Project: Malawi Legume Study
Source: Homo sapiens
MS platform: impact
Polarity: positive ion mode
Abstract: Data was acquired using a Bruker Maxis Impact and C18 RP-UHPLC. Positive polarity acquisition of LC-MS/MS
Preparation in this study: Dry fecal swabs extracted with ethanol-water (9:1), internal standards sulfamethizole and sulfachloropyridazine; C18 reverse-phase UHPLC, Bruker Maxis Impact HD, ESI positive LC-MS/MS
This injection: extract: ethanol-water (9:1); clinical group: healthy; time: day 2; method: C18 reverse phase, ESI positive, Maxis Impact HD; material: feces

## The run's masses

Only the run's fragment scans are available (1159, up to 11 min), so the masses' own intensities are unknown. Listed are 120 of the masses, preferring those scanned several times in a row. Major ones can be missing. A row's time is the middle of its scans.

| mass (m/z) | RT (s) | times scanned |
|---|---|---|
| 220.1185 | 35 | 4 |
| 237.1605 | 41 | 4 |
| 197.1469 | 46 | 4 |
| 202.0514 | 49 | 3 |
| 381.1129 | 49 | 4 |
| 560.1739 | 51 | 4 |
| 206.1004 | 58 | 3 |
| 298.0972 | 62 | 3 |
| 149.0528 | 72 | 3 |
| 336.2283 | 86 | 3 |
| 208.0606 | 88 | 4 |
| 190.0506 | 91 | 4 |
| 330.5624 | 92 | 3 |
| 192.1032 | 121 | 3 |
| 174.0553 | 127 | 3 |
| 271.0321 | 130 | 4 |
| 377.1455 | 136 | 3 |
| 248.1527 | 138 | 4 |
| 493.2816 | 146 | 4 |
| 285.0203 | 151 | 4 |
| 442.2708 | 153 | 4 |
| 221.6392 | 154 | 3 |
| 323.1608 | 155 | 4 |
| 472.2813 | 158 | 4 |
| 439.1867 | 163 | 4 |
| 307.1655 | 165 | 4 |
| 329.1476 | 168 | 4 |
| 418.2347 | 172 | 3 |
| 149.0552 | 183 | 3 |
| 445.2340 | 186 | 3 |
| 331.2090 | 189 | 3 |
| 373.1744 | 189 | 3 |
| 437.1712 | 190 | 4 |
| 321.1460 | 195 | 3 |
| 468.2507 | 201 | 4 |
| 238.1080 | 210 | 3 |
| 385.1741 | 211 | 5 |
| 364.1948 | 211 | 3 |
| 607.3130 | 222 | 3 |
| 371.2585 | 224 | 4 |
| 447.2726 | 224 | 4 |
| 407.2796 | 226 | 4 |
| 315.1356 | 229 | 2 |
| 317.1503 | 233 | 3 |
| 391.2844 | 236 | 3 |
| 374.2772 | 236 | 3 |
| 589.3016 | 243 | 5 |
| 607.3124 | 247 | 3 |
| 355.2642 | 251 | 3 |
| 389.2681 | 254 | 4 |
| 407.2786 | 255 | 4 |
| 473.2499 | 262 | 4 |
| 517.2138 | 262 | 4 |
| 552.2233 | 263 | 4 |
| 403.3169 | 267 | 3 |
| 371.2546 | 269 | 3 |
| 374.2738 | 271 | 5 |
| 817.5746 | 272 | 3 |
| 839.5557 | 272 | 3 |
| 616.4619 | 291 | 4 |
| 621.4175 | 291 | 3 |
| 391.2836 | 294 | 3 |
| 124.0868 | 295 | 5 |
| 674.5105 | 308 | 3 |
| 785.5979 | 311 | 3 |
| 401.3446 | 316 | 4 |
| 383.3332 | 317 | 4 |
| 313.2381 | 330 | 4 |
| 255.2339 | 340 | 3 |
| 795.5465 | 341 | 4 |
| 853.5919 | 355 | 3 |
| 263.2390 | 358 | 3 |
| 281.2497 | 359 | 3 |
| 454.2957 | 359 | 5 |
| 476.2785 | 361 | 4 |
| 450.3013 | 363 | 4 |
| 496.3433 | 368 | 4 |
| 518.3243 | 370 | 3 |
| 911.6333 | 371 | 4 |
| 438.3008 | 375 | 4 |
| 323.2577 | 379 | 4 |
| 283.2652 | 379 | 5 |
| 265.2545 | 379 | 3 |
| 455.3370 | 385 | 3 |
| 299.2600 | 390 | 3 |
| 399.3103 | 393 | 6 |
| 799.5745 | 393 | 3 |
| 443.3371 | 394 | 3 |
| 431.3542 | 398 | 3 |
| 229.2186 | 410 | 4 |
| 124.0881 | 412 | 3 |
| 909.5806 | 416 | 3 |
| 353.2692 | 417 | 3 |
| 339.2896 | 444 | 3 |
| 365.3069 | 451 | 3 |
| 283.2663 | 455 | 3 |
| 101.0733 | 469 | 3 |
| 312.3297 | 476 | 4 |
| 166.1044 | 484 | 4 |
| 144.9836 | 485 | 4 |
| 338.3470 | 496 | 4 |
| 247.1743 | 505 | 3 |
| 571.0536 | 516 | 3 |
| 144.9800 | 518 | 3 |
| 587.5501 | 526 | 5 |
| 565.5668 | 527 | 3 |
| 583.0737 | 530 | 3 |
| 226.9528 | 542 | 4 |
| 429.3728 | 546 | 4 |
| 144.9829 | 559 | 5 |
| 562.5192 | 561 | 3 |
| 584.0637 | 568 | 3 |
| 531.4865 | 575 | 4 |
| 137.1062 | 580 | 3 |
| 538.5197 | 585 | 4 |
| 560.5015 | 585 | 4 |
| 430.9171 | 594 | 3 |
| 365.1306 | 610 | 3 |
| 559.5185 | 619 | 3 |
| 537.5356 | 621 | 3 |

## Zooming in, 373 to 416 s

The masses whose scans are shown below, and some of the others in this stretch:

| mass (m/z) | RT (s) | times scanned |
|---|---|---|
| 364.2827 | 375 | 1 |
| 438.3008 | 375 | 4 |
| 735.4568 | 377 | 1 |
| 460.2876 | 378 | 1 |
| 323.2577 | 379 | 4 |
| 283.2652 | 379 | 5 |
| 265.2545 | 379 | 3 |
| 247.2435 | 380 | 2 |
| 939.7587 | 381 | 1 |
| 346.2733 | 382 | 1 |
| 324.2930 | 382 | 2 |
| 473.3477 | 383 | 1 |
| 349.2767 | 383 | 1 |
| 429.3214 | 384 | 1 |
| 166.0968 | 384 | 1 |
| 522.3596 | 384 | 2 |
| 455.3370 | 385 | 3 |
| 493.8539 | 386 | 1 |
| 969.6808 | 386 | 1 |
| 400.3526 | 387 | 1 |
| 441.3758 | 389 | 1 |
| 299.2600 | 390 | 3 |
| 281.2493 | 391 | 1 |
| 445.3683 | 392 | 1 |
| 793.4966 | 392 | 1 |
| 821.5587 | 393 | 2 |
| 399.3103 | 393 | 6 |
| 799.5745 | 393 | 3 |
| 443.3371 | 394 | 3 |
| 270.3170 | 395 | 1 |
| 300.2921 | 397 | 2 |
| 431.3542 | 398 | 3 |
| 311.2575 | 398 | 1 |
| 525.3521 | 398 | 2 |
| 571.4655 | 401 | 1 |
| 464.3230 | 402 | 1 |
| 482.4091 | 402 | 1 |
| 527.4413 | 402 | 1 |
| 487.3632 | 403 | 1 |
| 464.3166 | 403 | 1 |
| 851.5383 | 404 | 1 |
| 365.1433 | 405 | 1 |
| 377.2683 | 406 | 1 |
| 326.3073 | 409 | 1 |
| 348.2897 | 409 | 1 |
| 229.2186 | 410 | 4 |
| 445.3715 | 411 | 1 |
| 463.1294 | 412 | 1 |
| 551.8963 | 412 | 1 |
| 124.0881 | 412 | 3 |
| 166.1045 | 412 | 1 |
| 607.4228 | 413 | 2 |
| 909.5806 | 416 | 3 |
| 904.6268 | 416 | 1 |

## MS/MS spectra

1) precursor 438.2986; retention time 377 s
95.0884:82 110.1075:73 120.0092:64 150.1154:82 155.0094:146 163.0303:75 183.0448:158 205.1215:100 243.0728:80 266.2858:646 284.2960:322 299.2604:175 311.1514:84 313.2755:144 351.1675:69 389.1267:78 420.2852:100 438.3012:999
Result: A weak lead: LPE O-16:1, C21H44NO6P, [M+H]+.
Peaks: 155.0094 C3H8O5P+; 205.1215 C13H17O2+; 266.2858 C18H36N+; 284.2960 C18H38NO+; 299.2604 C18H35O3+; 313.2755 C19H37O3+; 420.2852 C21H43NO5P+ (H2O lost)

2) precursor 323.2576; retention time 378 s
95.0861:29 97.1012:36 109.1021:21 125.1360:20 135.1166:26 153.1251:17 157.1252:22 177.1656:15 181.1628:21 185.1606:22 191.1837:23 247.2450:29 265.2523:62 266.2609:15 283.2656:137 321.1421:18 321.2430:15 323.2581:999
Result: Tentative composition C20H35O3+.
Chance of each structure for C20H34O3 [M+H]+: oxiren-2-yl (Z)-octadec-9-enoate, CCCCCCCCC=CCCCCCCCC(=O)OC1=CO1, p=0.21; 3-[(E)-2-hexyldec-2-enyl]oxolane-2,5-dione, CCCCCCCC=C(CCCCCC)CC1CC(=O)OC1=O, p=0.11; 3-[(E)-hexadec-1-enyl]oxolane-2,5-dione, CCCCCCCCCCCCCCC=CC1CC(=O)OC1=O, p=0.07; none of these, p=0.61
Peaks: 95.0861 C7H11+; 97.1012 C7H13+; 109.1021 C8H13+; 135.1166 C10H15+; 265.2523 C18H33O+ (C2H2O2 lost); 323.2581 C20H35O3+ precursor

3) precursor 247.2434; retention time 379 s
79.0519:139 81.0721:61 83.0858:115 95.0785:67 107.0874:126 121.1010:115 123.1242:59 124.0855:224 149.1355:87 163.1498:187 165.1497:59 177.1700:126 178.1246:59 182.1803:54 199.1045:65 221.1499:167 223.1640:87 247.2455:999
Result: By mass alone: 121.1010 C9H13+, 83.0858 C6H11+. No formula scored well. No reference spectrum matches.

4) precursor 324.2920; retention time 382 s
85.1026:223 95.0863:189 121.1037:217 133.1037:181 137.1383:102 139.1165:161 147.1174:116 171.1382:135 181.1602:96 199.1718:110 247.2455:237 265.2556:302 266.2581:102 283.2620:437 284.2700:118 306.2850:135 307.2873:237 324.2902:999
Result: Tentative composition C20H38NO2+.

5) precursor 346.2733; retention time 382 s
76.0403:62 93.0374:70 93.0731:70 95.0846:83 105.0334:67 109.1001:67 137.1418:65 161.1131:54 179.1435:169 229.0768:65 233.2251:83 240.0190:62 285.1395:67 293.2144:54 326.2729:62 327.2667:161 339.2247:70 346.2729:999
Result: Tentative composition C22H36NO2+.

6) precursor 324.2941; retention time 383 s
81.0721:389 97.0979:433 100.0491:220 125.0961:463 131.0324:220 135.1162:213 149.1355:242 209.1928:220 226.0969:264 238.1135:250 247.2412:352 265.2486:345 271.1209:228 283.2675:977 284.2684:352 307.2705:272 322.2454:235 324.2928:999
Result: No formula scored well. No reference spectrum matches.

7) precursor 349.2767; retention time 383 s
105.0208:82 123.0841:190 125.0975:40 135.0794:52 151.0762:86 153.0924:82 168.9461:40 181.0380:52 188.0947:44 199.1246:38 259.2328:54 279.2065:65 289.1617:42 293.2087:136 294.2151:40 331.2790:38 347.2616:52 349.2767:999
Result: Composition C22H37O3+; not identified further. A better scan would help confirm this.

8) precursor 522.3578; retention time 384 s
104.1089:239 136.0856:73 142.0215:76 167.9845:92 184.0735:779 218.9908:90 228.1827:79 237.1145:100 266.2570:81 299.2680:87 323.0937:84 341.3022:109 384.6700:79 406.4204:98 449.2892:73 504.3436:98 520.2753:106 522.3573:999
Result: Composition C26H53NO7P+; not identified further.

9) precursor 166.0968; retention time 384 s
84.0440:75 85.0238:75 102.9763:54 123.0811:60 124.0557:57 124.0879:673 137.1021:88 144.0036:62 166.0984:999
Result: Likely formula C8H11N3O ([M+H]+, ion C8H12N3O+). A better scan would help confirm this.
Chance of each structure for C8H11N3O [M+H]+: N-(2,5-dimethylpyrimidin-4-yl)acetamide, CC(=O)Nc1nc(C)ncc1C (in silico), p=0.06; N-(2,6-dimethylpyrimidin-4-yl)acetamide, CC(=O)Nc1cc(C)nc(C)n1 (in silico), p=0.04; N-(4,6-dimethylpyrimidin-2-yl)acetamide, CC(=O)Nc1nc(C)cc(C)n1, p=0.04; none of these, p=0.86
Peaks: 84.0440 C4H6NO+ (C4H6N2 lost); 124.0879 C6H10N3+ (C2H2O lost); 166.0984 C8H12N3O+ precursor

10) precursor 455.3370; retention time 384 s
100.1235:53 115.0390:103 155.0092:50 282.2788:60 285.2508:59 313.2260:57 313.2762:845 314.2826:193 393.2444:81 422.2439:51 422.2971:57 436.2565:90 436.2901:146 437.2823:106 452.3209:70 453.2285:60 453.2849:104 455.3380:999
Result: Tentative composition C24H48NaO6+. A better scan would help confirm this.
Peaks: 115.0390 C5H7O3+; 313.2762 C19H37O3+; 455.3380 C24H48NaO6+ precursor

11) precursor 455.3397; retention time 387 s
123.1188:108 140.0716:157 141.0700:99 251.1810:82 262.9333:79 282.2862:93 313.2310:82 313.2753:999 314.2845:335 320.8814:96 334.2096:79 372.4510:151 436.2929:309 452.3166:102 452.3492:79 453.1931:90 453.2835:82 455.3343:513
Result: By mass alone: 141.0700 C11H9+, 140.0716 C7H10NO2+. No formula scored well. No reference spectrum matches.

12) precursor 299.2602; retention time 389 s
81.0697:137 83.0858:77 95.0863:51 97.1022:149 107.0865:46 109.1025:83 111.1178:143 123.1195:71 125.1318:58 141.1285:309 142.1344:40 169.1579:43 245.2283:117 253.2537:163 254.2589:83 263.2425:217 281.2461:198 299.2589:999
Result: Likely formula C18H34O3 ([M+H]+, ion C18H35O3+).
Chance of each structure for C18H34O3 [M+H]+: 10-Oxooctadecanoic acid, CCCCCCCCC(=O)CCCCCCCCC(=O)O, p=0.26; FA 18:1+1O, CCCCCCCCC1OC1CCCCCCCC(=O)O, p=0.05; none of these, p=0.69
Peaks: 81.0697 C6H9+; 83.0858 C6H11+; 95.0863 C7H11+; 97.1022 C7H13+; 107.0865 C8H11+; 109.1025 C8H13+; 111.1178 C8H15+; 125.1318 C9H17+; 141.1285 C9H17O+; 169.1579 C11H21O+; 245.2283 C18H29+ (3 H2O lost); 253.2537 C17H33O+ (CH2O2 lost); 281.2461 C18H33O2+ (H2O lost); 299.2589 C18H35O3+ precursor

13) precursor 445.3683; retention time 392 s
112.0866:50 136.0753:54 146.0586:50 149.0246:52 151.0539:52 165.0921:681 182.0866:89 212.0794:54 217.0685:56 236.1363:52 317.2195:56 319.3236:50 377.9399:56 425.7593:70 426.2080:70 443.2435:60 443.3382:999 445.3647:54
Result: Composition C29H49O3+; not identified further. A better scan would help confirm this. Some main peaks are unassigned, so the spectrum may be mixed.

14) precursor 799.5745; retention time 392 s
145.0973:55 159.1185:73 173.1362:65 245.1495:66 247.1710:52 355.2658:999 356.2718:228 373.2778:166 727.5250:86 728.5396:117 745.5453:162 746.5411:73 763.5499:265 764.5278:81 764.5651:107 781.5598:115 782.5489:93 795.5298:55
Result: Likely formula C48H78O9 ([M+H]+, ion C48H79O9+). Likely class: Steroids and steroid derivatives.
Chance of each structure for C48H78O9 [M+H]+: CC(CCC(=O)OC1CCC2(C)C(C1)CC(O)C1C2CC(O)C2(C)C(C(C)CCC(=O)O)CCC12)C1CCC2C3C(O)CC4CC(O)CCC4(C)C3CC(O)C12C, p=0.43; CC(CCC(=O)OC(=O)CCC(C)C1CCC2C3C(O)CC4CC(O)CCC4(C)C3CC(O)C12C)C1CCC2C3C(O)CC4CC(O)CCC4(C)C3CC(O)C12C, p=0.06; none of these, p=0.51
Peaks: 247.1710 C16H23O2+; 355.2658 C24H35O2+; 727.5250 C48H71O5+; 745.5453 C48H73O6+ (3 H2O lost); 763.5499 C48H75O7+ (2 H2O lost); 781.5598 C48H77O8+ (H2O lost)

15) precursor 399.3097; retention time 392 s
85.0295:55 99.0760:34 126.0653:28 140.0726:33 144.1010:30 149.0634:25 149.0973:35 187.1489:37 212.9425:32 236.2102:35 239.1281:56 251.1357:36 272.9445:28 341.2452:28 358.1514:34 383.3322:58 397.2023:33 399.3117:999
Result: Tentative composition C21H44NaO5+. Another ion of the same compound would help confirm this.

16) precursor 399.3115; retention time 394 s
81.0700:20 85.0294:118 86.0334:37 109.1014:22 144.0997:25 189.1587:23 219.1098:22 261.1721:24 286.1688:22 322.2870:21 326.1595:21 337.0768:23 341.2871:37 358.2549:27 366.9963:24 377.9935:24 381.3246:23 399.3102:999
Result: Tentative composition C21H44NaO5+. Another ion of the same compound would help confirm this.

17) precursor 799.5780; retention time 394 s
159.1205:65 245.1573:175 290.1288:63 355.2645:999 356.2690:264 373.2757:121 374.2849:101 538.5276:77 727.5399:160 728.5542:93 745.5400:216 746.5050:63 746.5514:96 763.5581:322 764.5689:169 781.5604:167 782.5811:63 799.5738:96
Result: Tentative composition C48H79O9+. A better scan would help confirm this.
Chance of each structure for C48H78O9 [M+H]+: CC(CCC(=O)OC1CCC2(C)C(C1)CC(O)C1C2CC(O)C2(C)C(C(C)CCC(=O)O)CCC12)C1CCC2C3C(O)CC4CC(O)CCC4(C)C3CC(O)C12C, p=0.27; CC(CCC(=O)OC(=O)CCC(C)C1CCC2C3C(O)CC4CC(O)CCC4(C)C3CC(O)C12C)C1CCC2C3C(O)CC4CC(O)CCC4(C)C3CC(O)C12C, p=0.03; none of these, p=0.70
Peaks: 355.2645 C24H35O2+; 373.2757 C24H37O3+; 745.5400 C48H73O6+ (3 H2O lost); 781.5604 C48H77O8+ (H2O lost); 799.5738 C48H79O9+ precursor

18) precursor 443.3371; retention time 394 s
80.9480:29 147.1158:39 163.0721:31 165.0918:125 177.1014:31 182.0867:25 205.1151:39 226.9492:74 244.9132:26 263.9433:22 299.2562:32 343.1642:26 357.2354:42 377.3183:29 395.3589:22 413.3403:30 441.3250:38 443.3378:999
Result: Tentative composition C23H48NaO6+. Another ion of the same compound would help confirm this.

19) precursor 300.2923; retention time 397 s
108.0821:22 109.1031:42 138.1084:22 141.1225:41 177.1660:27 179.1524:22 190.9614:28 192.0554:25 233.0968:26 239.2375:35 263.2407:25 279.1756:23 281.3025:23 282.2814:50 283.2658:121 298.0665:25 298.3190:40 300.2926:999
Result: Tentative composition C18H38NO2+.

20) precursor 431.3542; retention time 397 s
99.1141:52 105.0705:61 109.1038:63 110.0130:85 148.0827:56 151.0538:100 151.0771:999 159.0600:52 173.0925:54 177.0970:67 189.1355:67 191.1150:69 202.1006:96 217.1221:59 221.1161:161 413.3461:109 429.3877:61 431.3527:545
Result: Composition C28H47O3+; not identified further. A better scan would help confirm this.

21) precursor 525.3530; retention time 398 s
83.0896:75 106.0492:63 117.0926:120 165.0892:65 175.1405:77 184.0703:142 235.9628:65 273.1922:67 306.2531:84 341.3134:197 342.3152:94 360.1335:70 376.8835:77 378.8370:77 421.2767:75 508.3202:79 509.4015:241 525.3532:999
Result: By mass alone: 106.0492 C3H8NO3+. No formula scored well. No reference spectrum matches.

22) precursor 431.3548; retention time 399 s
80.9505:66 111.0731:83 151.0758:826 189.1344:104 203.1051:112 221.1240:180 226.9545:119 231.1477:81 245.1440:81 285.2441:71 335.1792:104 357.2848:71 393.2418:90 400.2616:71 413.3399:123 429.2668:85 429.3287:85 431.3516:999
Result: Composition C28H47O3+; not identified further. A better scan would help confirm this.

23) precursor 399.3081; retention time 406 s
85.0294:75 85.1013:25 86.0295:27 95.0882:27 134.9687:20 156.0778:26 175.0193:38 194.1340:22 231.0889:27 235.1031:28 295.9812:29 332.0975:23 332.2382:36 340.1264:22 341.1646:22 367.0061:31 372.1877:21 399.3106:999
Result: Composition C21H44NaO5+; not identified further. Another ion of the same compound would help confirm this.

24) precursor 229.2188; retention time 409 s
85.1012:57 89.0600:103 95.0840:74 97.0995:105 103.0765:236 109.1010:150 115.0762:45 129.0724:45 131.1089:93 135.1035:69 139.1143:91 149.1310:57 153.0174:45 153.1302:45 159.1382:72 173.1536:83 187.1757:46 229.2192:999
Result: By mass alone: 115.0762 C6H11O2+, 103.0765 C5H11O2+. No formula scored well. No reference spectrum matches.

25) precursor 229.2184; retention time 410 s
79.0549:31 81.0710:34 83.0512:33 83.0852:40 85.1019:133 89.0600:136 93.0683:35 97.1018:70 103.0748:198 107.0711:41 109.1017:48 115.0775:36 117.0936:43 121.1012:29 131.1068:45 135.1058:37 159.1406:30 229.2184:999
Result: By mass alone: 97.1018 C7H13+, 89.0600 C4H9O2+, 85.1019 C6H13+. Possible markers: 89.0600 (polyethylene glycol unit). No formula scored well. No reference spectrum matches.

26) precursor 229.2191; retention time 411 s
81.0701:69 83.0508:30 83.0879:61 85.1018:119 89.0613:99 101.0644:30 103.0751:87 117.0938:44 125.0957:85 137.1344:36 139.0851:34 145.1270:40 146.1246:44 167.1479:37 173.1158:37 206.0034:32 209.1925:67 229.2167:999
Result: No formula scored well. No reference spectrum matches.

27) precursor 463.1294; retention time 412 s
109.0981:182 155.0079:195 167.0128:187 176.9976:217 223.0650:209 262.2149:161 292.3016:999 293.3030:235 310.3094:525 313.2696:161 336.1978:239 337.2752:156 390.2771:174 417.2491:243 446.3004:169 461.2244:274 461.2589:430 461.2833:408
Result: Tentative composition C23H22F3N2O3S+. A better scan would help confirm this. Some main peaks are unassigned, so the spectrum may be mixed.

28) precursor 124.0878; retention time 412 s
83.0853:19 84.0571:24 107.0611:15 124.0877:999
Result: Tentative composition C6H10N3+. A better scan would help confirm this.

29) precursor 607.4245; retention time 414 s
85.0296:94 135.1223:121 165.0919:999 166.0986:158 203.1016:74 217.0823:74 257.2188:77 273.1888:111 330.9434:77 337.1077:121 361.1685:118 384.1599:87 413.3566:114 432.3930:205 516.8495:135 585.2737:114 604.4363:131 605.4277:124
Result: Tentative composition C35H59O8+. A better scan would help confirm this.
Peaks: 85.0296 C4H5O2+; 165.0919 C10H13O2+

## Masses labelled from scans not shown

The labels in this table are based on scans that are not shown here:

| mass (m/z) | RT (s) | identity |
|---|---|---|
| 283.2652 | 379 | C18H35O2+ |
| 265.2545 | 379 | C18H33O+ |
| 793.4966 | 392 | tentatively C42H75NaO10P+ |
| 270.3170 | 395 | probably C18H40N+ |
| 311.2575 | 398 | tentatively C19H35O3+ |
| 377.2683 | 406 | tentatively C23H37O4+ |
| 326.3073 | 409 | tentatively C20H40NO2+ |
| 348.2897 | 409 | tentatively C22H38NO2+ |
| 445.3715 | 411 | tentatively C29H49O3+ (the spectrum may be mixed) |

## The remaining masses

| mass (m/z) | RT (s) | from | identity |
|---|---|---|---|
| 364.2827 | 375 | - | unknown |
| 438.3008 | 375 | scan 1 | tentatively LPE O-16:1, C21H44NO6P [M+H]+ |
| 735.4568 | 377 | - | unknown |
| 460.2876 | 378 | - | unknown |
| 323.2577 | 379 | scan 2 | tentatively C20H35O3+ |
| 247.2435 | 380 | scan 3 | unknown |
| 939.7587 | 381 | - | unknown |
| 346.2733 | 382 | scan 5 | tentatively C22H36NO2+ |
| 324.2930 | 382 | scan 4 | tentatively C20H38NO2+ |
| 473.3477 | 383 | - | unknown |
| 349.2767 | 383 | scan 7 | probably C22H37O3+ |
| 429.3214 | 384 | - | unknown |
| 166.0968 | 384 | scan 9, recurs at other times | probably C8H11N3O [M+H]+ (perhaps background, or a peak's tail) |
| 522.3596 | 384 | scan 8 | probably C26H53NO7P+ |
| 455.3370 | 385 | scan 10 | tentatively C24H48NaO6+ |
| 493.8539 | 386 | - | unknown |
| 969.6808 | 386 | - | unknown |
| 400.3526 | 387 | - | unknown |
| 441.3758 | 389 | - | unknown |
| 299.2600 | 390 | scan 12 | probably C18H34O3 [M+H]+ |
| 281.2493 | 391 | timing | probably [M+H-H2O]+ of the molecule that gives 299.2600 (C18H34O3) |
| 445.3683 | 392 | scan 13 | probably C29H49O3+ (the spectrum may be mixed) |
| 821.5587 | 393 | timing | probably [M+Na]+ of the molecule that gives 799.5745 (C48H78O9) |
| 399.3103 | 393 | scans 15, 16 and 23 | tentatively C21H44NaO5+ |
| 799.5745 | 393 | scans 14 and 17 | probably C48H78O9 [M+H]+ |
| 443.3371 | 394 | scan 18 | tentatively C23H48NaO6+ |
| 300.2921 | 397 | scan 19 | tentatively C18H38NO2+ |
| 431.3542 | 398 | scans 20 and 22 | probably C28H47O3+ |
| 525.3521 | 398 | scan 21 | unknown |
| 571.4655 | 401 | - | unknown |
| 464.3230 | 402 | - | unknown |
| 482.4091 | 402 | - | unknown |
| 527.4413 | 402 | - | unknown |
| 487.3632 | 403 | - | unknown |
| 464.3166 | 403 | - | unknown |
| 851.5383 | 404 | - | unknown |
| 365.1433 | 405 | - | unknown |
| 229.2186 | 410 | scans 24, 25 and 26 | unknown |
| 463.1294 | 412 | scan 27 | tentatively C23H22F3N2O3S+ (the spectrum may be mixed) |
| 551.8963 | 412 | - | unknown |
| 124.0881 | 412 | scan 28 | tentatively C6H10N3+ |
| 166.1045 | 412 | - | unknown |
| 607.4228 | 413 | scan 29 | tentatively C35H59O8+ |
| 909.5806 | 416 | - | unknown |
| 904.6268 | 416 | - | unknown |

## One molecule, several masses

- At 390 s, 2 masses probably come from one molecule, C18H34O3: 299.2600 [M+H]+ and 281.2493 [M+H-H2O]+.
- At 393 s, 2 masses probably come from one molecule, C48H78O9: 799.5745 [M+H]+ and 821.5587 [M+Na]+.